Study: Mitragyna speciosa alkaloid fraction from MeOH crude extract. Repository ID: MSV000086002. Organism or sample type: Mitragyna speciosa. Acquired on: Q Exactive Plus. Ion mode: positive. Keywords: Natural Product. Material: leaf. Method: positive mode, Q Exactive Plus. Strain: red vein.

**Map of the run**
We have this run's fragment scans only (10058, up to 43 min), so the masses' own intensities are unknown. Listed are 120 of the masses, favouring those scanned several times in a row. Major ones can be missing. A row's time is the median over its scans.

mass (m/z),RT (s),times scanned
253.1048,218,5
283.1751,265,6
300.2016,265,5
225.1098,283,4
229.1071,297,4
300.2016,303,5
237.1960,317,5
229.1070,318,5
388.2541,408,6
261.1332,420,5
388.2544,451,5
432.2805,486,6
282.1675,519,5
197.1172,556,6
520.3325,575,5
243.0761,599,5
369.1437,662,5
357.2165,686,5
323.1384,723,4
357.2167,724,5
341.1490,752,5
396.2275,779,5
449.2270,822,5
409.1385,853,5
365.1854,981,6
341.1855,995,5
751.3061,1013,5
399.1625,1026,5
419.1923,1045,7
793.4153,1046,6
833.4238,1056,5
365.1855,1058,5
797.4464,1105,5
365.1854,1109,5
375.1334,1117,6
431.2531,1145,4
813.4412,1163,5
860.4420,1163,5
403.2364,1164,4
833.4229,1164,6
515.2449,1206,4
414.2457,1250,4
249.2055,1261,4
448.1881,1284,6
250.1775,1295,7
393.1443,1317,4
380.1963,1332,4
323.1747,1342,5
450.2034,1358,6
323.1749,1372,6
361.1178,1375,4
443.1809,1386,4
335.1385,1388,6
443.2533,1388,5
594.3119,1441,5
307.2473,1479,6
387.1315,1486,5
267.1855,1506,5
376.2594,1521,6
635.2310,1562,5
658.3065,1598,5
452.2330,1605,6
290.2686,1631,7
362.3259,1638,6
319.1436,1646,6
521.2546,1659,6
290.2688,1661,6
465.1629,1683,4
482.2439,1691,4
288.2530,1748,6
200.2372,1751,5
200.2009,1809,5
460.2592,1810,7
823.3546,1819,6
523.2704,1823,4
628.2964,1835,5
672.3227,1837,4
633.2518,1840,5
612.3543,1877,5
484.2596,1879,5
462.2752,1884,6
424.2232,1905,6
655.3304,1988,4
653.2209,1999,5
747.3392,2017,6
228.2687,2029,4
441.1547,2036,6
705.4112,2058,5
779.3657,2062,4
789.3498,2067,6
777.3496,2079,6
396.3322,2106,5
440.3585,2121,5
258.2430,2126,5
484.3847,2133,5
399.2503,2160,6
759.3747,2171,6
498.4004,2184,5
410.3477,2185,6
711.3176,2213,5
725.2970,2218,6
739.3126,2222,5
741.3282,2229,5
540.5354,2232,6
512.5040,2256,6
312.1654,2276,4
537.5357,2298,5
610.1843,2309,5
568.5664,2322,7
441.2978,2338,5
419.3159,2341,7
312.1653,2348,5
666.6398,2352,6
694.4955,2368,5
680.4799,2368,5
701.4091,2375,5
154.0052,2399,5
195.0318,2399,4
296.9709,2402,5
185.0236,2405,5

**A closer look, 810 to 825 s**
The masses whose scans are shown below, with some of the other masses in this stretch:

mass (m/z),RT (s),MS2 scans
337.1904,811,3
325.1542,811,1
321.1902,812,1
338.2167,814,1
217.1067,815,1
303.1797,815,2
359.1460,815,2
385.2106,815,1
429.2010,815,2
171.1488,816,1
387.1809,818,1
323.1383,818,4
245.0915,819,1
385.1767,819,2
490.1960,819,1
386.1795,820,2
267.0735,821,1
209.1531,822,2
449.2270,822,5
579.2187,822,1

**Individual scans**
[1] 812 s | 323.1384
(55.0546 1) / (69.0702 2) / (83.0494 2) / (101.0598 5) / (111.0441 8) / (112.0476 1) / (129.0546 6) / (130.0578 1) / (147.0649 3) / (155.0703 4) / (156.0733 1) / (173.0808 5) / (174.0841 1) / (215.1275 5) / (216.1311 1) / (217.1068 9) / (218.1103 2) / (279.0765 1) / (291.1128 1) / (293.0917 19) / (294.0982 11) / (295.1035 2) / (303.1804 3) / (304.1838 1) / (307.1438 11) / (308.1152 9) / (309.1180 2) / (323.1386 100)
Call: Small ions: 83.0494 C5H7O+, 69.0702 C5H9+.

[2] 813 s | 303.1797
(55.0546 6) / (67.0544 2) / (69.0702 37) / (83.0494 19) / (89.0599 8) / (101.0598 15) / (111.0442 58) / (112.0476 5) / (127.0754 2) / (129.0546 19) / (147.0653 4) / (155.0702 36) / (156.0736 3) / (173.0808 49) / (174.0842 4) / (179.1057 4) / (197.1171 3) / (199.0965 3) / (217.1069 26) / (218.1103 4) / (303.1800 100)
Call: Ion formula probably C15H27O6+. This ion alone may not settle the call.
Peaks: 55.0546 = C4H7+; 67.0544 = C5H7+; 69.0702 = C5H9+; 83.0494 = C5H7O+; 89.0599 = C4H9O2+; 101.0598 = C5H9O2+; 111.0442 = C6H7O2+; 127.0754 = C7H11O2+; 129.0546 = C6H9O3+; 147.0653 = C6H11O4+; 155.0702 = C8H11O3+; 173.0808 = C8H13O4+; 197.1171 = C11H17O3+; 199.0965 = C10H15O4+; 217.1069 = C10H17O5+; 303.1800 = precursor

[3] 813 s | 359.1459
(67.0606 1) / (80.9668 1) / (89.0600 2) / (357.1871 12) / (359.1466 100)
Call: Ion formula probably C15H28KO7+. This ion alone may not settle the call.

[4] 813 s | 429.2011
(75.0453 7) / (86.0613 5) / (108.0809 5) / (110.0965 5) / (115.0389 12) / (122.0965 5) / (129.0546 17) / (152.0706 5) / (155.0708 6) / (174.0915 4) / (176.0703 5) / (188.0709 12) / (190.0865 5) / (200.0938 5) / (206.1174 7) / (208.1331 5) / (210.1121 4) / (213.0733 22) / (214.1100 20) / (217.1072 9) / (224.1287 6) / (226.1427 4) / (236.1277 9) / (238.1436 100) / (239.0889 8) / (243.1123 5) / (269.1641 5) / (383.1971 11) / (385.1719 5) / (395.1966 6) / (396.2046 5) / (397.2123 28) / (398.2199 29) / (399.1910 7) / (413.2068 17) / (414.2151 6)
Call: Likely formula C23H28N2O6 ([M+H]+, ion C23H29N2O6+).
Peaks: 108.0809 = C7H10N+; 110.0965 = C7H12N+; 115.0389 = C5H7O3+; 122.0965 = C8H12N+; 129.0546 = C6H9O3+; 152.0706 = C8H10NO2+; 155.0708 = C8H11O3+; 174.0915 = C11H12NO+; 176.0703 = C10H10NO2+; 188.0709 = C11H10NO2+; 190.0865 = C11H12NO2+; 206.1174 = C12H16NO2+; 208.1331 = C12H18NO2+; 210.1121 = C11H16NO3+; 214.1100 = C13H14N2O+•; 217.1072 = C10H17O5+; 224.1287 = C12H18NO3+; 226.1427 = C12H20NO3+; 236.1277 = C13H18NO3+; 238.1436 = C13H20NO3+; 243.1123 = C14H15N2O2+; 269.1641 = C17H21N2O+; 383.1971 = C22H27N2O4+; 399.1910 = C22H27N2O5+

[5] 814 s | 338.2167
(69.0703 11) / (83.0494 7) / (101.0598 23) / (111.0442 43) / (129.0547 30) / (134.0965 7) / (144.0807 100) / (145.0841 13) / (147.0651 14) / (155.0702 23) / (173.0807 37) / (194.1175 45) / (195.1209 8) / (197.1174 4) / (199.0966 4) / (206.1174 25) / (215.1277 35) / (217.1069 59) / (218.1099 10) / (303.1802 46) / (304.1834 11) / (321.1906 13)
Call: Ion formula probably C15H32NO7+. This ion alone may not settle the call.
Peaks: 69.0703 = C5H9+; 83.0494 = C5H7O+; 101.0598 = C5H9O2+; 111.0442 = C6H7O2+; 129.0547 = C6H9O3+; 147.0651 = C6H11O4+; 155.0702 = C8H11O3+; 173.0807 = C8H13O4+; 206.1174 = C12H16NO2+; 303.1802 = C15H27O6+; 321.1906 = C15H29O7+

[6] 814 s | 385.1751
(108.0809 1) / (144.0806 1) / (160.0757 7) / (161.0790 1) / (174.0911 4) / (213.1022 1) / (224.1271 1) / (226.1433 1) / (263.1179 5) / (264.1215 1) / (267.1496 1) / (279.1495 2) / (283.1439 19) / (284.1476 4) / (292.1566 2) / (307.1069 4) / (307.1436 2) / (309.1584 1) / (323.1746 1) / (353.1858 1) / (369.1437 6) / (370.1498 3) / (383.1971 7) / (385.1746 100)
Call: Small ions: 144.0806 C10H10N+, 108.0809 C7H10N+.

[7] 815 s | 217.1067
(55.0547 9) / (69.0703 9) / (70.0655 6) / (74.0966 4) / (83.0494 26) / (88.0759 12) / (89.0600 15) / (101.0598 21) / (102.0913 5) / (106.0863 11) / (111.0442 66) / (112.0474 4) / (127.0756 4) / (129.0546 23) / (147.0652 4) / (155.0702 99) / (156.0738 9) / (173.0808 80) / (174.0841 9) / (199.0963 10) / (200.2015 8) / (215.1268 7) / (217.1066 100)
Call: Ion formula C10H17O5+; adduct and structure open.
Peaks: 55.0547 = C4H7+; 69.0703 = C5H9+; 83.0494 = C5H7O+; 89.0600 = C4H9O2+; 101.0598 = C5H9O2+; 111.0442 = C6H7O2+; 127.0756 = C7H11O2+; 129.0546 = C6H9O3+; 147.0652 = C6H11O4+; 155.0702 = C8H11O3+; 173.0808 = C8H13O4+; 199.0963 = C10H15O4+; 217.1066 = precursor

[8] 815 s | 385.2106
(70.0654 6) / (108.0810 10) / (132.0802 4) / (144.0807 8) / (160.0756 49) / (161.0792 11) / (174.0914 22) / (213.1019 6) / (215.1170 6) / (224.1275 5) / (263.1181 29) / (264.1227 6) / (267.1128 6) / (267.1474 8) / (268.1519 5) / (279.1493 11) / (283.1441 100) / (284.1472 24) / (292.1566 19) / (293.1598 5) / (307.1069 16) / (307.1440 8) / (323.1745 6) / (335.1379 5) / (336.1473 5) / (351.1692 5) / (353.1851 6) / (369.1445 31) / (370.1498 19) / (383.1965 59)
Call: Ion formula C22H29N2O4+; adduct and structure open. This scan alone may not settle the call.
Peaks: 70.0654 = C4H8N+; 108.0810 = C7H10N+; 132.0802 = C9H10N+; 144.0807 = C10H10N+; 160.0756 = C10H10NO+; 174.0914 = C11H12NO+; 213.1019 = C13H13N2O+; 215.1170 = C13H15N2O+; 224.1275 = C12H18NO3+; 267.1128 = C16H15N2O2+; 279.1493 = C18H19N2O+; 283.1441 = C17H19N2O2+; 292.1566 = C19H20N2O+•; 307.1440 = C19H19N2O2+; 323.1745 = C20H23N2O2+; 351.1692 = C21H23N2O3+; 353.1851 = C21H25N2O3+

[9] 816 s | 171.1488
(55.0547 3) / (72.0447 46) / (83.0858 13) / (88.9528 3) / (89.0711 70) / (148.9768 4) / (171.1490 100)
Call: Likely formula C9H18N2O ([M+H]+, ion C9H19N2O+).
Ranked candidates for C9H18N2O [M+H]+: 3-Cyclohexyl-1,1-dimethylurea, CN(C)C(=O)NC1CCCCC1 (14%); not listed (86%)
Peaks: 55.0547 = C4H7+; 72.0447 = C3H6NO+; 83.0858 = C6H11+; 89.0711 = C3H9N2O+; 171.1490 = precursor

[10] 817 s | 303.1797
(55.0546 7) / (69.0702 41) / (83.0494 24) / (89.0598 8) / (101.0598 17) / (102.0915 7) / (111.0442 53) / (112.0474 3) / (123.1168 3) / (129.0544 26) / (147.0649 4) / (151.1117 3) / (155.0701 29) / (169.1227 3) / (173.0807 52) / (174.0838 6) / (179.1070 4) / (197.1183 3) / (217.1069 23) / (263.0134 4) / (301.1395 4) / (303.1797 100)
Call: Ion formula probably C15H27O6+. This ion alone may not settle the call.
Peaks: 55.0546 = C4H7+; 69.0702 = C5H9+; 83.0494 = C5H7O+; 89.0598 = C4H9O2+; 101.0598 = C5H9O2+; 111.0442 = C6H7O2+; 123.1168 = C9H15+; 129.0544 = C6H9O3+; 147.0649 = C6H11O4+; 151.1117 = C10H15O+; 155.0701 = C8H11O3+; 169.1227 = C10H17O2+; 173.0807 = C8H13O4+; 197.1183 = C11H17O3+; 217.1069 = C10H17O5+; 303.1797 = precursor

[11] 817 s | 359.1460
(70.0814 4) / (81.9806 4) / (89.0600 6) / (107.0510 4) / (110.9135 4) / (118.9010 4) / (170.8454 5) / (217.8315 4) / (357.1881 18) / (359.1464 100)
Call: Ion formula probably C15H28KO7+. This ion alone may not settle the call.

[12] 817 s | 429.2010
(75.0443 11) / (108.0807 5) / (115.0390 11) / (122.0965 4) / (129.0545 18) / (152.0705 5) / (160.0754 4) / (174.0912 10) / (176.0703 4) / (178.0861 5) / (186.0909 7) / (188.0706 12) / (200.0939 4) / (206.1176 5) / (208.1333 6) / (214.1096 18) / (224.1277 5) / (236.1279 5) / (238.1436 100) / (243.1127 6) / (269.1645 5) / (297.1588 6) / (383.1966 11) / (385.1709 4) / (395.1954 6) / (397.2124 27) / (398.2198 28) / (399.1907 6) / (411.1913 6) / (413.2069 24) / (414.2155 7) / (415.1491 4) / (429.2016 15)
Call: Likely formula C23H28N2O6 ([M+H]+, ion C23H29N2O6+).
Peaks: 75.0443 = C3H7O2+; 108.0807 = C7H10N+; 115.0390 = C5H7O3+; 122.0965 = C8H12N+; 129.0545 = C6H9O3+; 152.0705 = C8H10NO2+; 160.0754 = C10H10NO+; 174.0912 = C11H12NO+; 176.0703 = C10H10NO2+; 178.0861 = C10H12NO2+; 186.0909 = C12H12NO+; 188.0706 = C11H10NO2+; 206.1176 = C12H16NO2+; 208.1333 = C12H18NO2+; 214.1096 = C13H14N2O+•; 224.1277 = C12H18NO3+; 236.1279 = C13H18NO3+; 238.1436 = C13H20NO3+; 243.1127 = C14H15N2O2+; 269.1645 = C17H21N2O+; 297.1588 = C18H21N2O2+; 383.1966 = C22H27N2O4+; 399.1907 = C22H27N2O5+; 411.1913 = C23H27N2O5+; 429.2016 = precursor

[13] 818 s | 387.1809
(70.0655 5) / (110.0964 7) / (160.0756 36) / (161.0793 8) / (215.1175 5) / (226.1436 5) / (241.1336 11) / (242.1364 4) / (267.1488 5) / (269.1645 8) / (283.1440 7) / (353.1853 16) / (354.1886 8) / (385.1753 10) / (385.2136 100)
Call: Small ions: 110.0964 C7H12N+, 70.0655 C4H8N+.

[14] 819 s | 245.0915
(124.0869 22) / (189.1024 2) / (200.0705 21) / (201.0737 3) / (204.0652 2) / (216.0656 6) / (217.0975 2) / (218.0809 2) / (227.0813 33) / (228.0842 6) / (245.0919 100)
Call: Likely formula C13H12N2O3 ([M+H]+, ion C13H13N2O3+).
Peaks: 189.1024 = C11H13N2O+; 200.0705 = C12H10NO2+; 204.0652 = C11H10NO3+; 216.0656 = C12H10NO3+; 217.0975 = C12H13N2O2+; 218.0809 = C12H12NO3+; 227.0813 = C13H11N2O2+; 245.0919 = precursor

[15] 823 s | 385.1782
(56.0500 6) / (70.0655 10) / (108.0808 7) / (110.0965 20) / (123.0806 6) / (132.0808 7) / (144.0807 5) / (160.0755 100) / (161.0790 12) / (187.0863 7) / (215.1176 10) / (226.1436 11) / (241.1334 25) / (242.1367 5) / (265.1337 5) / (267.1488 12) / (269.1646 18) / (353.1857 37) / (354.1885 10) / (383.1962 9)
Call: Small ions: 144.0807 C10H10N+, 132.0808 C9H10N+, 110.0965 C7H12N+, 108.0808 C7H10N+, 70.0655 C4H8N+, 56.0500 C3H6N+.

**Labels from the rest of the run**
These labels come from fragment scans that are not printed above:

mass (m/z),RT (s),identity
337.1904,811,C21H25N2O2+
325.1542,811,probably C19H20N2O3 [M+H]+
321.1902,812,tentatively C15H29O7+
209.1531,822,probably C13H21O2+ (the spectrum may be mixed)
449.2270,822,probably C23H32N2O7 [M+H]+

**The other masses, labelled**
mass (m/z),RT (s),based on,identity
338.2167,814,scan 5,tentatively C15H32NO7+
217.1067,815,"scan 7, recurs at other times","C10H17O5+ (perhaps background, or a peak's tail)"
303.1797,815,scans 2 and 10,tentatively C15H27O6+
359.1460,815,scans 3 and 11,tentatively C15H28KO7+
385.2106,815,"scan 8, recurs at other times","probably C22H29N2O4+ (perhaps background, or a peak's tail)"
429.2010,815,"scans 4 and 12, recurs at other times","probably C23H28N2O6 [M+H]+ (perhaps background, or a peak's tail)"
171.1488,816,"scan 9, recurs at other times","probably C9H18N2O [M+H]+ (perhaps background, or a peak's tail)"
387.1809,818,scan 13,unknown
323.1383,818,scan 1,unknown
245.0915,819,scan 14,probably C13H12N2O3 [M+H]+
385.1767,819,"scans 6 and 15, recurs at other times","unknown (perhaps background, or a peak's tail)"
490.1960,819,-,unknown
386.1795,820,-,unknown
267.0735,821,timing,probably [M+Na]+ of the molecule that gives 245.0915 (C13H12N2O3)
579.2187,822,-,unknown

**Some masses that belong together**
- At 819 s, 2 masses probably come from one molecule, C13H12N2O3: 245.0915 [M+H]+ and 267.0735 [M+Na]+.